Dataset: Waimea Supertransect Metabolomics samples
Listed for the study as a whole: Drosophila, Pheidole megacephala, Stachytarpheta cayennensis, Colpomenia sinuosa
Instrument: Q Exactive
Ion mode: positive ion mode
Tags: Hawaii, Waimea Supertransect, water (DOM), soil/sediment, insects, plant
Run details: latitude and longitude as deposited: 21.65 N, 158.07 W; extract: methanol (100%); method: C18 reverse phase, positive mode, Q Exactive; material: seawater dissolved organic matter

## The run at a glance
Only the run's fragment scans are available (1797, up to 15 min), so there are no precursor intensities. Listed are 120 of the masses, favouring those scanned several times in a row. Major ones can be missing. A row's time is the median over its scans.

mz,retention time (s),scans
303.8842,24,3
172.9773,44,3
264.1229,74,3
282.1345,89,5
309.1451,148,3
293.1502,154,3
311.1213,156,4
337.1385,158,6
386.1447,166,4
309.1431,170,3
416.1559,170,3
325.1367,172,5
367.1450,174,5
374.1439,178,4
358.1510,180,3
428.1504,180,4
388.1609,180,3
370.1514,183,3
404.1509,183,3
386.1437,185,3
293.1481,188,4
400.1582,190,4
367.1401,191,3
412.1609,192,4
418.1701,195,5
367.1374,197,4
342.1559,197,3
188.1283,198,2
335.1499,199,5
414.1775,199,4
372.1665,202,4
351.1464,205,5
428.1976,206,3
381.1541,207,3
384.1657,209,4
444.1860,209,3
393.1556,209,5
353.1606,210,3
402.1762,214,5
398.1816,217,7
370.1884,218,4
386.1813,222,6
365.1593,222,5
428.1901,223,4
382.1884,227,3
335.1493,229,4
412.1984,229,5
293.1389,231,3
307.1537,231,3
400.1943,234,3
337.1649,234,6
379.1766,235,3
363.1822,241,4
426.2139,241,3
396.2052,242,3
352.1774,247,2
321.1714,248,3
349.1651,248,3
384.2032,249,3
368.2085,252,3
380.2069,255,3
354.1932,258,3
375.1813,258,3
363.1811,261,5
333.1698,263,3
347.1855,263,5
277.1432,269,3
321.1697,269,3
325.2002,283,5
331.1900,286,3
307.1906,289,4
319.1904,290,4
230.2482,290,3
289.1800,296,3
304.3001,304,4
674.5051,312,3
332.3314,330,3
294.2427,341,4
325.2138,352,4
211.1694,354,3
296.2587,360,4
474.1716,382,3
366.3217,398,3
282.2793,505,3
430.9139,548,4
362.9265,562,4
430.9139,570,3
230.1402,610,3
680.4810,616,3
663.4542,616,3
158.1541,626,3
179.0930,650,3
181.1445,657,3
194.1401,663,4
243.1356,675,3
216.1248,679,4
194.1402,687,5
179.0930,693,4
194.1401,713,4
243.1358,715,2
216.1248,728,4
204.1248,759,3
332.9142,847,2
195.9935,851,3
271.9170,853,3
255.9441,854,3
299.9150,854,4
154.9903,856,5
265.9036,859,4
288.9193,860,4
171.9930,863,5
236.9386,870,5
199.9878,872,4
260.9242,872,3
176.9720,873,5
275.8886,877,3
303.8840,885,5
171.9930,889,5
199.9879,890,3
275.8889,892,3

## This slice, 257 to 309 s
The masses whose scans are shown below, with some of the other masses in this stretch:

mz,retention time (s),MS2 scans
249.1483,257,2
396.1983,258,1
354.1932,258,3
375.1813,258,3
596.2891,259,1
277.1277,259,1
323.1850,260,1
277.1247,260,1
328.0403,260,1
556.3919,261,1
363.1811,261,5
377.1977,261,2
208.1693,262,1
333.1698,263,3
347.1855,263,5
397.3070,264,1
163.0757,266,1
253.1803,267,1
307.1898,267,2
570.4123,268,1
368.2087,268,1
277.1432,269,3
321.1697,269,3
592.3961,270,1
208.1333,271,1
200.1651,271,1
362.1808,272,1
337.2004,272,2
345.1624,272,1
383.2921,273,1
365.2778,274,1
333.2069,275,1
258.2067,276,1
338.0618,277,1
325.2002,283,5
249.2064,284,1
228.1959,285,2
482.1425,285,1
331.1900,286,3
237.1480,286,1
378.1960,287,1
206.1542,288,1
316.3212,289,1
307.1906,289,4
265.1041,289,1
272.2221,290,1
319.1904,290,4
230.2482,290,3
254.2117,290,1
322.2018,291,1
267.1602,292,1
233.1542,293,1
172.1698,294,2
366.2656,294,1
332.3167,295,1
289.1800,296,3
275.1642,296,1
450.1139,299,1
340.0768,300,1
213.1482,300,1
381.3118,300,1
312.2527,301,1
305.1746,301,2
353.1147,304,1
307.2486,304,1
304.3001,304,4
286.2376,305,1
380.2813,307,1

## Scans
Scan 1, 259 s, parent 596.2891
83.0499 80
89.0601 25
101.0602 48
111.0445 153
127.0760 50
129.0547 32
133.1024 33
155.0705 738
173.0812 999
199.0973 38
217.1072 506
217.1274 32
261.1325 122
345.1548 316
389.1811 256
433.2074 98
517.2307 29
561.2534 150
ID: Ion C26H46NO14+, likely [M+NH4]+ of C26H42O14; structure open. (p = 0.89).
Candidates for C26H42O14 [M+NH4]+, with the chance of each: O=C(O)CCCCC(=O)OCCOCCOC(=O)CCCCC(=O)OCCOCCOC(=O)CCCCC(=O)O (in silico), p=19%; not listed, p=81%
Peaks: 83.0499: C5H7O+; 101.0602: C5H9O2+; 111.0445: C6H7O2+; 127.0760: C7H11O2+; 155.0705: C8H11O3+; 173.0812: C8H13O4+; 217.1072: C10H17O5+; 345.1548: C16H25O8+; 389.1811: C18H29O9+; 433.2074: C20H33O10+

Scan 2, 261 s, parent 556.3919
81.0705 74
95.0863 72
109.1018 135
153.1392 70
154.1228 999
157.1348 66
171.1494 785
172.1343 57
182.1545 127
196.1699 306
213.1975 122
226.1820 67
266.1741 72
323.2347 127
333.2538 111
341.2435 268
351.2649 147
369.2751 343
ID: Fragments with one fitting formula: 172.1343 C9H18NO2+, 157.1348 C8H17N2O+, 153.1392 C9H17N2+, 109.1018 C8H13+, 95.0863 C7H11+, 81.0705 C6H9+.

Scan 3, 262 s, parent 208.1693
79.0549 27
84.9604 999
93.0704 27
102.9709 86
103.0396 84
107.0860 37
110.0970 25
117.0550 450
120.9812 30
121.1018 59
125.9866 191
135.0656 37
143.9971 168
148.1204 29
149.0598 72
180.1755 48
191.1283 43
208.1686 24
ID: Tentative composition C13H22NO+. Another ion of the same compound would help confirm this. Much of the strong signal is not assigned to this ion.

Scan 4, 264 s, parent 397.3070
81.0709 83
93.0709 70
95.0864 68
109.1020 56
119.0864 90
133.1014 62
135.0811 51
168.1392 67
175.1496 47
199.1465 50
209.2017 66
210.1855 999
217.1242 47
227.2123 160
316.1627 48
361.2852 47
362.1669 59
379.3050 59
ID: Tentative composition C22H41N2O4+. (p = 0.83).
Candidates for C22H40N2O4 [M+H]+, with the chance of each: 2-[[(Z)-13-(heptanoylamino)tridec-8-enoyl]amino]acetic acid, CCCCCCC(=O)NCCCCC=CCCCCCCC(=O)NCC(=O)O, p=29%; not listed, p=71%
Peaks: 81.0709: C6H9+; 93.0709: C7H9+; 95.0864: C7H11+; 109.1020: C8H13+; 119.0864: C9H11+; 133.1014: C10H13+; 135.0811: C9H11O+; 168.1392: C10H18NO+; 175.1496: C13H19+; 209.2017: C13H25N2+; 210.1855: C13H24NO+; 217.1242: C14H17O2+; 227.2123: C13H27N2O+; 361.2852: C22H37N2O2+ (2 H2O lost)

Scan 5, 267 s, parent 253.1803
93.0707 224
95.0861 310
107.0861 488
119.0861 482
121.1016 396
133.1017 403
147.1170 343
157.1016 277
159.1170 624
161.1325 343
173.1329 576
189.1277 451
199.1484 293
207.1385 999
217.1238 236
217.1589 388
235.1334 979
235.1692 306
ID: Ion C15H25O3+, likely [M+H]+ of C15H24O3; structure open. (p = 0.81).
Peaks: 93.0707: C7H9+; 95.0861: C7H11+; 107.0861: C8H11+; 119.0861: C9H11+; 121.1016: C9H13+; 133.1017: C10H13+; 147.1170: C11H15+; 157.1016: C12H13+; 159.1170: C12H15+; 161.1325: C12H17+ (C3H8O3 lost); 173.1329: C13H17+; 189.1277: C13H17O+; 199.1484: C15H19+ (3 H2O lost); 207.1385: C13H19O2+ (C2H6O lost); 217.1589: C15H21O+ (2 H2O lost); 235.1692: C15H23O2+ (H2O lost)

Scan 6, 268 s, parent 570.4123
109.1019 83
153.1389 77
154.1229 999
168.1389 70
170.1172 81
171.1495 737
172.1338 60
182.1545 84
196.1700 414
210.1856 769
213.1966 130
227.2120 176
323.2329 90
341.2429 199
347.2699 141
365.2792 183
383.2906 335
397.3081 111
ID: Tentative composition C30H56N3O7+. (p = 0.75).
Peaks: 109.1019: C8H13+; 153.1389: C9H17N2+; 154.1229: C9H16NO+; 168.1389: C10H18NO+; 171.1495: C9H19N2O+; 172.1338: C9H18NO2+; 182.1545: C11H20NO+; 196.1700: C12H22NO+; 210.1856: C13H24NO+; 213.1966: C12H25N2O+; 227.2120: C13H27N2O+; 323.2329: C18H31N2O3+; 347.2699: C21H35N2O2+; 383.2906: C21H39N2O4+; 397.3081: C22H41N2O4+

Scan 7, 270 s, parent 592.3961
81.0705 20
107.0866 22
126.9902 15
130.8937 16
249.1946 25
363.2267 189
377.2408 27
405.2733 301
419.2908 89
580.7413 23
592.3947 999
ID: Tentative composition C30H55N3NaO7+. Another ion of the same compound would help confirm this. (p = 0.66).
Peaks: 81.0705: C6H9+; 107.0866: C8H11+; 249.1946: C13H26N2NaO+; 363.2267: C18H32N2NaO4+; 377.2408: C19H34N2NaO4+; 405.2733: C21H38N2NaO4+; 592.3947: C30H55N3NaO7+ precursor

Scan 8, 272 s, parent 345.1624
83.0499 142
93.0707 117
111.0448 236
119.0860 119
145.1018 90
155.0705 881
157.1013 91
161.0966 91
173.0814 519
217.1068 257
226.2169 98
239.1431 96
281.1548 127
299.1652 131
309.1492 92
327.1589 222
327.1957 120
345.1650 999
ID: Fragments with one fitting formula: 157.1013 C12H13+, 145.1018 C11H13+, 119.0860 C9H11+, 111.0448 C6H7O2+, 93.0707 C7H9+, 83.0499 C5H7O+.

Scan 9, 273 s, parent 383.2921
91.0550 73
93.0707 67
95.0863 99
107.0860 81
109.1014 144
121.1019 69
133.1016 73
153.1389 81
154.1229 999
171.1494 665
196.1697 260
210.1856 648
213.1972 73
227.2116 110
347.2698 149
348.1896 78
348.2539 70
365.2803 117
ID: Ion C21H39N2O4+, likely [M+H]+ of C21H38N2O4; structure open. (p = 0.75).
Peaks: 91.0550: C7H7+; 93.0707: C7H9+; 95.0863: C7H11+; 107.0860: C8H11+; 109.1014: C8H13+; 121.1019: C9H13+; 133.1016: C10H13+; 153.1389: C9H17N2+; 154.1229: C9H16NO+; 171.1494: C9H19N2O+; 196.1697: C12H22NO+; 210.1856: C13H24NO+; 213.1972: C12H25N2O+; 347.2698: C21H35N2O2+ (2 H2O lost); 348.2539: C21H34NO3+ (H2O + NH3 lost); 365.2803: C21H37N2O3+ (H2O lost)

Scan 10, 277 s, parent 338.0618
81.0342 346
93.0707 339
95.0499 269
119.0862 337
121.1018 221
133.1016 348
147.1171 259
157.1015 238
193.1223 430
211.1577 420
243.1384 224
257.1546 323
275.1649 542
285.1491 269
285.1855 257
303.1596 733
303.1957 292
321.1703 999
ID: Fragments with one fitting formula: 133.1016 C10H13+, 121.1018 C9H13+, 119.0862 C9H11+, 95.0499 C6H7O+, 93.0707 C7H9+, 81.0342 C5H5O+.

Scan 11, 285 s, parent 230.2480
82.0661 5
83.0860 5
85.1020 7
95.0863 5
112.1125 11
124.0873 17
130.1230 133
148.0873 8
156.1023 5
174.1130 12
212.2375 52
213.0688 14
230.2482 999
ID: Ion C14H32NO+, likely [M+H]+ of C14H31NO; structure open. (p = 0.92).
Peaks: 83.0860: C6H11+; 85.1020: C6H13+; 95.0863: C7H11+; 112.1125: C7H14N+; 130.1230: C7H16NO+; 212.2375: C14H30N+ (H2O lost); 230.2482: C14H32NO+ precursor

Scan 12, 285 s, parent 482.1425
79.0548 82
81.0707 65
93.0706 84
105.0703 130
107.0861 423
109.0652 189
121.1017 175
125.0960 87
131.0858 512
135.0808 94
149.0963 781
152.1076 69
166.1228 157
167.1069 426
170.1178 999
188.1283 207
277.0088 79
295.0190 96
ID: Candidate ion formulas, none certain: C18H29NO12P+ 0.38. Fragments with one fitting formula: 152.1076 C9H14NO+, 131.0858 C10H11+, 121.1017 C9H13+, 109.0652 C7H9O+, 107.0861 C8H11+, 105.0703 C8H9+, 93.0706 C7H9+, 81.0707 C6H9+, 79.0548 C6H7+.

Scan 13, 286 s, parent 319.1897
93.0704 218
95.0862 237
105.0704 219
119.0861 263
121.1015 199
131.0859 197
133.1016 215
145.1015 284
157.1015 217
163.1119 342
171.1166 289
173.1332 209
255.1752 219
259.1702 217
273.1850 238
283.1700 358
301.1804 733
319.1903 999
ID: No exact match. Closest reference: parthenolide, C=C1C(=O)OC2C1CCC(C)=CCCC1(C)OC21 ([M+H]+ 249.1485), shifted by +70.0419 (+C4H6O). Likely C19H26O4, observed as [M+H]+. Treat the relationship as a lead only.
Peaks: 93.0704: C7H9+; 95.0862: C7H11+; 105.0704: C8H9+; 119.0861: C9H11+; 121.1015: C9H13+; 131.0859: C10H11+; 133.1016: C10H13+; 145.1015: C11H13+; 157.1015: C12H13+; 163.1119: C11H15O+; 171.1166: C13H15+; 255.1752: C18H23O+ (CH2O2 + H2O lost); 259.1702: C17H23O2+ (C2H4O2 lost); 273.1850: C18H25O2+ (CH2O2 lost); 283.1700: C19H23O2+ (2 H2O lost); 301.1804: C19H25O3+ (H2O lost); 319.1903: C19H27O4+ precursor

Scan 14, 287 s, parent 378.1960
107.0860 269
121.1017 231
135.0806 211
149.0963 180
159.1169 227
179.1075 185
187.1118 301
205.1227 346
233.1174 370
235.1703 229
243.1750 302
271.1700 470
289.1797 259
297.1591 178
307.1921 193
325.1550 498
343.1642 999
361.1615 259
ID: Fragments with one fitting formula: 159.1169 C12H15+, 121.1017 C9H13+, 107.0860 C8H11+.

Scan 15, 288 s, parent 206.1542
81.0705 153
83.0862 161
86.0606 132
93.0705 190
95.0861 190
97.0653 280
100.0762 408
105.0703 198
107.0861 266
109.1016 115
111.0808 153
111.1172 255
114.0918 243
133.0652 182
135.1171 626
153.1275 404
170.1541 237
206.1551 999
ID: Ion formula C13H20NO+; adduct and structure open. (p = 1.00).
Peaks: 81.0705: C6H9+; 83.0862: C6H11+; 86.0606: C4H8NO+; 93.0705: C7H9+; 95.0861: C7H11+; 97.0653: C6H9O+; 100.0762: C5H10NO+; 105.0703: C8H9+; 107.0861: C8H11+ (C5H9NO lost); 109.1016: C8H13+ (C5H7NO lost); 111.0808: C7H11O+ (C6H9N lost); 111.1172: C8H15+ (C5H5NO lost); 114.0918: C6H12NO+ (C7H8 lost); 133.0652: C9H9O+ (C4H11N lost); 135.1171: C10H15+ (C3H5NO lost); 153.1275: C10H17O+ (C3H3N lost); 206.1551: C13H20NO+ precursor

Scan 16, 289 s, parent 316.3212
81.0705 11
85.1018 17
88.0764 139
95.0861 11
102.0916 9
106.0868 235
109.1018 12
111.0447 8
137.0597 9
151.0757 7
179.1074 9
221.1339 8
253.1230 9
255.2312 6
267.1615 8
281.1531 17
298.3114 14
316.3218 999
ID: Ion formula C19H42NO2+; adduct and structure open. (p = 1.00).
Peaks: 81.0705: C6H9+; 85.1018: C6H13+; 95.0861: C7H11+; 109.1018: C8H13+; 298.3114: C19H40NO+ (H2O lost); 316.3218: C19H42NO2+ precursor

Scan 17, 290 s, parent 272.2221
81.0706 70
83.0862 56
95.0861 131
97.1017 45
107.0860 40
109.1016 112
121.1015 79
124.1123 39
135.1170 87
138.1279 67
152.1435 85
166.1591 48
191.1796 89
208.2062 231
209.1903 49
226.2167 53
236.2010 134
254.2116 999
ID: Ion C15H30NO3+, likely [M+H]+ of C15H29NO3; structure open. (p = 0.98).
Candidates for C15H29NO3 [M+H]+, with the chance of each: 15-amino-15-oxopentadecanoic acid, NC(=O)CCCCCCCCCCCCCC(=O)O (in silico), p=16%; not listed, p=84%
Peaks: 81.0706: C6H9+; 83.0862: C6H11+; 95.0861: C7H11+; 97.1017: C7H13+; 109.1016: C8H13+; 121.1015: C9H13+; 135.1170: C10H15+; 138.1279: C9H16N+; 152.1435: C10H18N+; 166.1591: C11H20N+; 191.1796: C14H23+; 208.2062: C14H26N+ (CH2O2 + H2O lost); 209.1903: C14H25O+ (CH5NO2 lost); 226.2167: C14H28NO+ (CH2O2 lost); 236.2010: C15H26NO+ (2 H2O lost); 254.2116: C15H28NO2+ (H2O lost)

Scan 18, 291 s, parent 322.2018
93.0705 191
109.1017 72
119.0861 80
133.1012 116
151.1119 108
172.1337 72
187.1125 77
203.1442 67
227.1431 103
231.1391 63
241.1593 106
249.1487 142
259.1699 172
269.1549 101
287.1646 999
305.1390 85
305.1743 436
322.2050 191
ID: Ion C18H28NO4+, likely [M+NH4]+ of C18H24O4; structure open. (p = 0.92).
Candidates for C18H24O4 [M+NH4]+, with the chance of each: CC1=CC(=O)C(C)(CCC(=O)O)C2C3CC4CC12CC4(C)O3, p=14%; CC(C=CC1(O)C(C)=C(C2CC2)C(=O)CC1(C)C)=CC(=O)O, p=13%; C=CCC1=C(C)C(O)(C=CC(C)=CC(=O)O)C(C)(C)CC1=O, p=6%; CC12CCC34CC3(CC(=O)O)C(=O)CCC4C1(C)CCC2=O, p=6%; not listed, p=61%
Peaks: 93.0705: C7H9+; 109.1017: C8H13+; 119.0861: C9H11+; 133.1012: C10H13+; 151.1119: C10H15O+; 172.1337: C9H18NO2+; 187.1125: C13H15O+; 203.1442: C14H19O+; 227.1431: C16H19O+; 231.1391: C15H19O2+ (C3H9NO2 lost); 241.1593: C17H21O+; 249.1487: C15H21O3+ (C3H7NO lost); 259.1699: C17H23O2+ (CH5NO2 lost); 269.1549: C18H21O2+ (2 H2O + NH3 lost); 287.1646: C18H23O3+ (H2O + NH3 lost); 322.2050: C18H28NO4+ precursor

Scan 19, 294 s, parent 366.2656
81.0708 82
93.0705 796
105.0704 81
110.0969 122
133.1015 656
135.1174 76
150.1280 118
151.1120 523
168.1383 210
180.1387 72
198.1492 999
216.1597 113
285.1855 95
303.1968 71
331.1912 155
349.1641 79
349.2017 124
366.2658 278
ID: Tentative composition C21H36NO4+. (p = 0.79).
Peaks: 81.0708: C6H9+; 93.0705: C7H9+; 105.0704: C8H9+; 110.0969: C7H12N+; 133.1015: C10H13+; 135.1174: C10H15+; 150.1280: C10H16N+; 151.1120: C10H15O+; 168.1383: C10H18NO+; 180.1387: C11H18NO+; 198.1492: C11H20NO2+; 216.1597: C11H22NO3+; 285.1855: C19H25O2+; 303.1968: C19H27O3+; 366.2658: C21H36NO4+ precursor

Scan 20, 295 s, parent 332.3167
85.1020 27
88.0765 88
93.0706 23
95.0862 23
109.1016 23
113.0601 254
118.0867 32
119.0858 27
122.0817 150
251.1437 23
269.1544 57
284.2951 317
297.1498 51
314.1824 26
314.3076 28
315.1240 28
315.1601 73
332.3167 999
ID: Tentative composition C19H42NO3+. (p = 0.63).
Peaks: 85.1020: C6H13+; 88.0765: C4H10NO+; 93.0706: C7H9+; 95.0862: C7H11+; 109.1016: C8H13+; 113.0601: C6H9O2+; 118.0867: C5H12NO2+; 119.0858: C9H11+; 122.0817: C4H12NO3+; 284.2951: C18H38NO+ (CH4O2 lost); 314.3076: C19H40NO2+ (H2O lost); 332.3167: C19H42NO3+ precursor

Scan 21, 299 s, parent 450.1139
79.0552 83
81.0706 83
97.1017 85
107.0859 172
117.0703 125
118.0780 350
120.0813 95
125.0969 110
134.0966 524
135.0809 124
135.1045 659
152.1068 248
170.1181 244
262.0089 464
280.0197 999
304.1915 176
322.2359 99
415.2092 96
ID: Tentative composition C22H25ClNO5S+. (p = 0.58).
Candidates for C22H24ClNO5S [M+H]+, with the chance of each: COC(=O)C1CC2(CCC1NS(=O)(=O)c1ccc(Oc3ccccc3Cl)cc1)CC2, p=20%; not listed, p=80%
Peaks: 79.0552: C6H7+; 81.0706: C6H9+; 97.1017: C7H13+; 107.0859: C8H11+; 117.0703: C9H9+; 118.0780: C9H10+•; 125.0969: C8H13O+; 134.0966: C9H12N+; 135.0809: C9H11O+; 135.1045: C9H13N+•; 152.1068: C9H14NO+; 170.1181: C9H16NO2+; 262.0089: C13H9ClNOS+; 280.0197: C13H11ClNO2S+

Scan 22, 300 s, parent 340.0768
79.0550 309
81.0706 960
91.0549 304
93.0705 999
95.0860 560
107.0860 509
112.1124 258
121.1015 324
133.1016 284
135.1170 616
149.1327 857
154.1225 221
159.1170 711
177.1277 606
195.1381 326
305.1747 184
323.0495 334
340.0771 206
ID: Candidate ion formulas, none certain: C16H19ClNO3S+ 0.11. Fragments with one fitting formula: 135.1170 C10H15+, 133.1016 C10H13+, 121.1015 C9H13+, 112.1124 C7H14N+, 107.0860 C8H11+, 95.0860 C7H11+, 93.0705 C7H9+, 91.0549 C7H7+, 81.0706 C6H9+, 79.0550 C6H7+.

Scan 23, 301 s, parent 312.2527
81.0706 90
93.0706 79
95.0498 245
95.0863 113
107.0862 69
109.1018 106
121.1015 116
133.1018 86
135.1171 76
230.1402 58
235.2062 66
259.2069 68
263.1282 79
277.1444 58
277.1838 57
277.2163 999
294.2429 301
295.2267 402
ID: Ion formula C18H34NO3+; adduct and structure open. (p = 1.00).
Peaks: 81.0706: C6H9+; 93.0706: C7H9+; 95.0498: C6H7O+; 95.0863: C7H11+; 107.0862: C8H11+; 109.1018: C8H13+; 121.1015: C9H13+; 133.1018: C10H13+; 135.1171: C10H15+; 235.2062: C16H27O+ (C2H7NO2 lost); 259.2069: C18H27O+ (2 H2O + NH3 lost); 277.2163: C18H29O2+ (H2O + NH3 lost); 294.2429: C18H32NO2+ (H2O lost); 295.2267: C18H31O3+ (NH3 lost)

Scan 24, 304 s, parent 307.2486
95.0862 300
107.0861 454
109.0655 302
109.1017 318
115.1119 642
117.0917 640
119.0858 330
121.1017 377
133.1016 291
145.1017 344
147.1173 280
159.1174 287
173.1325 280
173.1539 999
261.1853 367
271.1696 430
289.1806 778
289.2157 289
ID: Ion C16H35O5+, likely [M+H]+ of C16H34O5; structure open. (p = 0.97).
Candidates for C16H34O5 [M+H]+, with the chance of each: CCCCOCC(C)OCC(C)OCC(C)OCC(C)O, p=9%; 2-[2-[2-(2-butoxypropoxy)propoxy]propoxy]propan-1-ol, CCCCOC(C)COC(C)COC(C)COC(C)CO, p=3%; not listed, p=88%
Peaks: 95.0862: C7H11+; 107.0861: C8H11+; 109.0655: C7H9O+; 109.1017: C8H13+; 115.1119: C7H15O+; 117.0917: C6H13O2+; 119.0858: C9H11+; 121.1017: C9H13+; 133.1016: C10H13+; 145.1017: C11H13+; 147.1173: C11H15+; 159.1174: C12H15+; 173.1539: C10H21O2+

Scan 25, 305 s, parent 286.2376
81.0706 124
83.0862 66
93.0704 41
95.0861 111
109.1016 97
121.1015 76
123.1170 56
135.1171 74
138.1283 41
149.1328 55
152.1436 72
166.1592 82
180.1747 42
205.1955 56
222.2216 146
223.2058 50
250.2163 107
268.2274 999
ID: [M+H]+ of C16H31NO3; a weak lead is Gly-C14:0, CCCCCCCCCCCCCC(=O)NCC(=O)O or something close to it. (p = 0.54).
Peaks: 81.0706: C6H9+; 83.0862: C6H11+; 93.0704: C7H9+; 95.0861: C7H11+; 109.1016: C8H13+; 121.1015: C9H13+; 123.1170: C9H15+; 135.1171: C10H15+; 138.1283: C9H16N+; 149.1328: C11H17+; 152.1436: C10H18N+; 166.1592: C11H20N+; 180.1747: C12H22N+; 205.1955: C15H25+; 222.2216: C15H28N+ (CH2O2 + H2O lost); 223.2058: C15H27O+ (CH5NO2 lost); 268.2274: C16H30NO2+ (H2O lost)

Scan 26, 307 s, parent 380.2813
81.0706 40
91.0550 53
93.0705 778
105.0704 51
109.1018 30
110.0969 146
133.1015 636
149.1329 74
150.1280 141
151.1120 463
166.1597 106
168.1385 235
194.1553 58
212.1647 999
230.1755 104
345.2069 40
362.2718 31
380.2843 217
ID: Ion C22H38NO4+, likely [M+H]+ of C22H37NO4; structure open. (p = 0.84).
Peaks: 81.0706: C6H9+; 91.0550: C7H7+; 93.0705: C7H9+; 105.0704: C8H9+; 110.0969: C7H12N+; 133.1015: C10H13+; 149.1329: C11H17+; 150.1280: C10H16N+; 151.1120: C10H15O+; 166.1597: C11H20N+; 168.1385: C10H18NO+; 194.1553: C12H20NO+; 212.1647: C12H22NO2+; 230.1755: C12H24NO3+; 380.2843: C22H38NO4+ precursor

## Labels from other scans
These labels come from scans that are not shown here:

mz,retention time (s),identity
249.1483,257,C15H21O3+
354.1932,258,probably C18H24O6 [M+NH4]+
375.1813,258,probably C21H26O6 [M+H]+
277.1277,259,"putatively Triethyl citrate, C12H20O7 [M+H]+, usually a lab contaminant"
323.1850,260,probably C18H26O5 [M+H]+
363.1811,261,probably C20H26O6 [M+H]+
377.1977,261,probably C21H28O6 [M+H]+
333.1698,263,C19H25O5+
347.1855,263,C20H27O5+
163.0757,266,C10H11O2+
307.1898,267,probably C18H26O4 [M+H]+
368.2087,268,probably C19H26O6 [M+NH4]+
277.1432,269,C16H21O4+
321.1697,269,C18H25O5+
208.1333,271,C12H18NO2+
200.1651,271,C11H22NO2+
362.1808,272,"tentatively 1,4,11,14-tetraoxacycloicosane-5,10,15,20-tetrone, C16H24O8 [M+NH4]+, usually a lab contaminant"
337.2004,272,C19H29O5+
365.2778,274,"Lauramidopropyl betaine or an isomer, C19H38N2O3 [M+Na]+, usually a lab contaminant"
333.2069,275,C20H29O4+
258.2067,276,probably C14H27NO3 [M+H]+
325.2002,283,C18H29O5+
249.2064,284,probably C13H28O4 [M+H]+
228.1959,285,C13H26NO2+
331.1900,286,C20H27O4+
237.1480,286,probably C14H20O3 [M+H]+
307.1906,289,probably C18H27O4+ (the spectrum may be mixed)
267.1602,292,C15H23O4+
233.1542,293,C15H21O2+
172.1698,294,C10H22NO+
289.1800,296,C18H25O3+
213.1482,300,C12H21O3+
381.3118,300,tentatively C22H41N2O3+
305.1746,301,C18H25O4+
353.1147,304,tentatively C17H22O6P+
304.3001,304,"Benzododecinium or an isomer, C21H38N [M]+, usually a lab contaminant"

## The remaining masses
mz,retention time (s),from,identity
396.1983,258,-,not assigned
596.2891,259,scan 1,probably C26H42O14 [M+NH4]+
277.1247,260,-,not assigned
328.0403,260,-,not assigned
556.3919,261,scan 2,not assigned
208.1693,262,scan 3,tentatively C13H22NO+ (the spectrum may be mixed)
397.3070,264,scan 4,tentatively C22H41N2O4+
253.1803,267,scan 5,probably C15H24O3 [M+H]+
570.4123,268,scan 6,tentatively C30H56N3O7+
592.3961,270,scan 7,tentatively C30H55N3NaO7+
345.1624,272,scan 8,not assigned
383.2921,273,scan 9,probably C21H38N2O4 [M+H]+
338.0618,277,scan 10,not assigned
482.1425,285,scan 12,not assigned
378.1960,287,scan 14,not assigned
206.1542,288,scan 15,C13H20NO+
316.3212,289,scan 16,C19H42NO2+
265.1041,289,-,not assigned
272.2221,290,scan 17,probably C15H29NO3 [M+H]+
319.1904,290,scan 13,probably C19H26O4 [M+H]+
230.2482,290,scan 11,probably C14H31NO [M+H]+
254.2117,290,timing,probably [M+H-H2O]+ of the molecule that gives 272.2221 (C15H29NO3)
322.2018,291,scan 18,probably C18H24O4 [M+NH4]+
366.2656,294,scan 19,tentatively C21H36NO4+
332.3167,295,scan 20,tentatively C19H42NO3+
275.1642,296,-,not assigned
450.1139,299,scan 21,tentatively C22H25ClNO5S+
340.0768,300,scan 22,not assigned
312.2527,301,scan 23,C18H34NO3+
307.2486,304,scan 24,probably C16H34O5 [M+H]+
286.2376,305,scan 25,"tentatively Gly-C14:0 or an isomer, C16H31NO3 [M+H]+"
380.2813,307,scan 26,probably C22H37NO4 [M+H]+

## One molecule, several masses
- At 290 s, 2 masses probably come from one molecule, C15H29NO3: 272.2221 [M+H]+ and 254.2117 [M+H-H2O]+.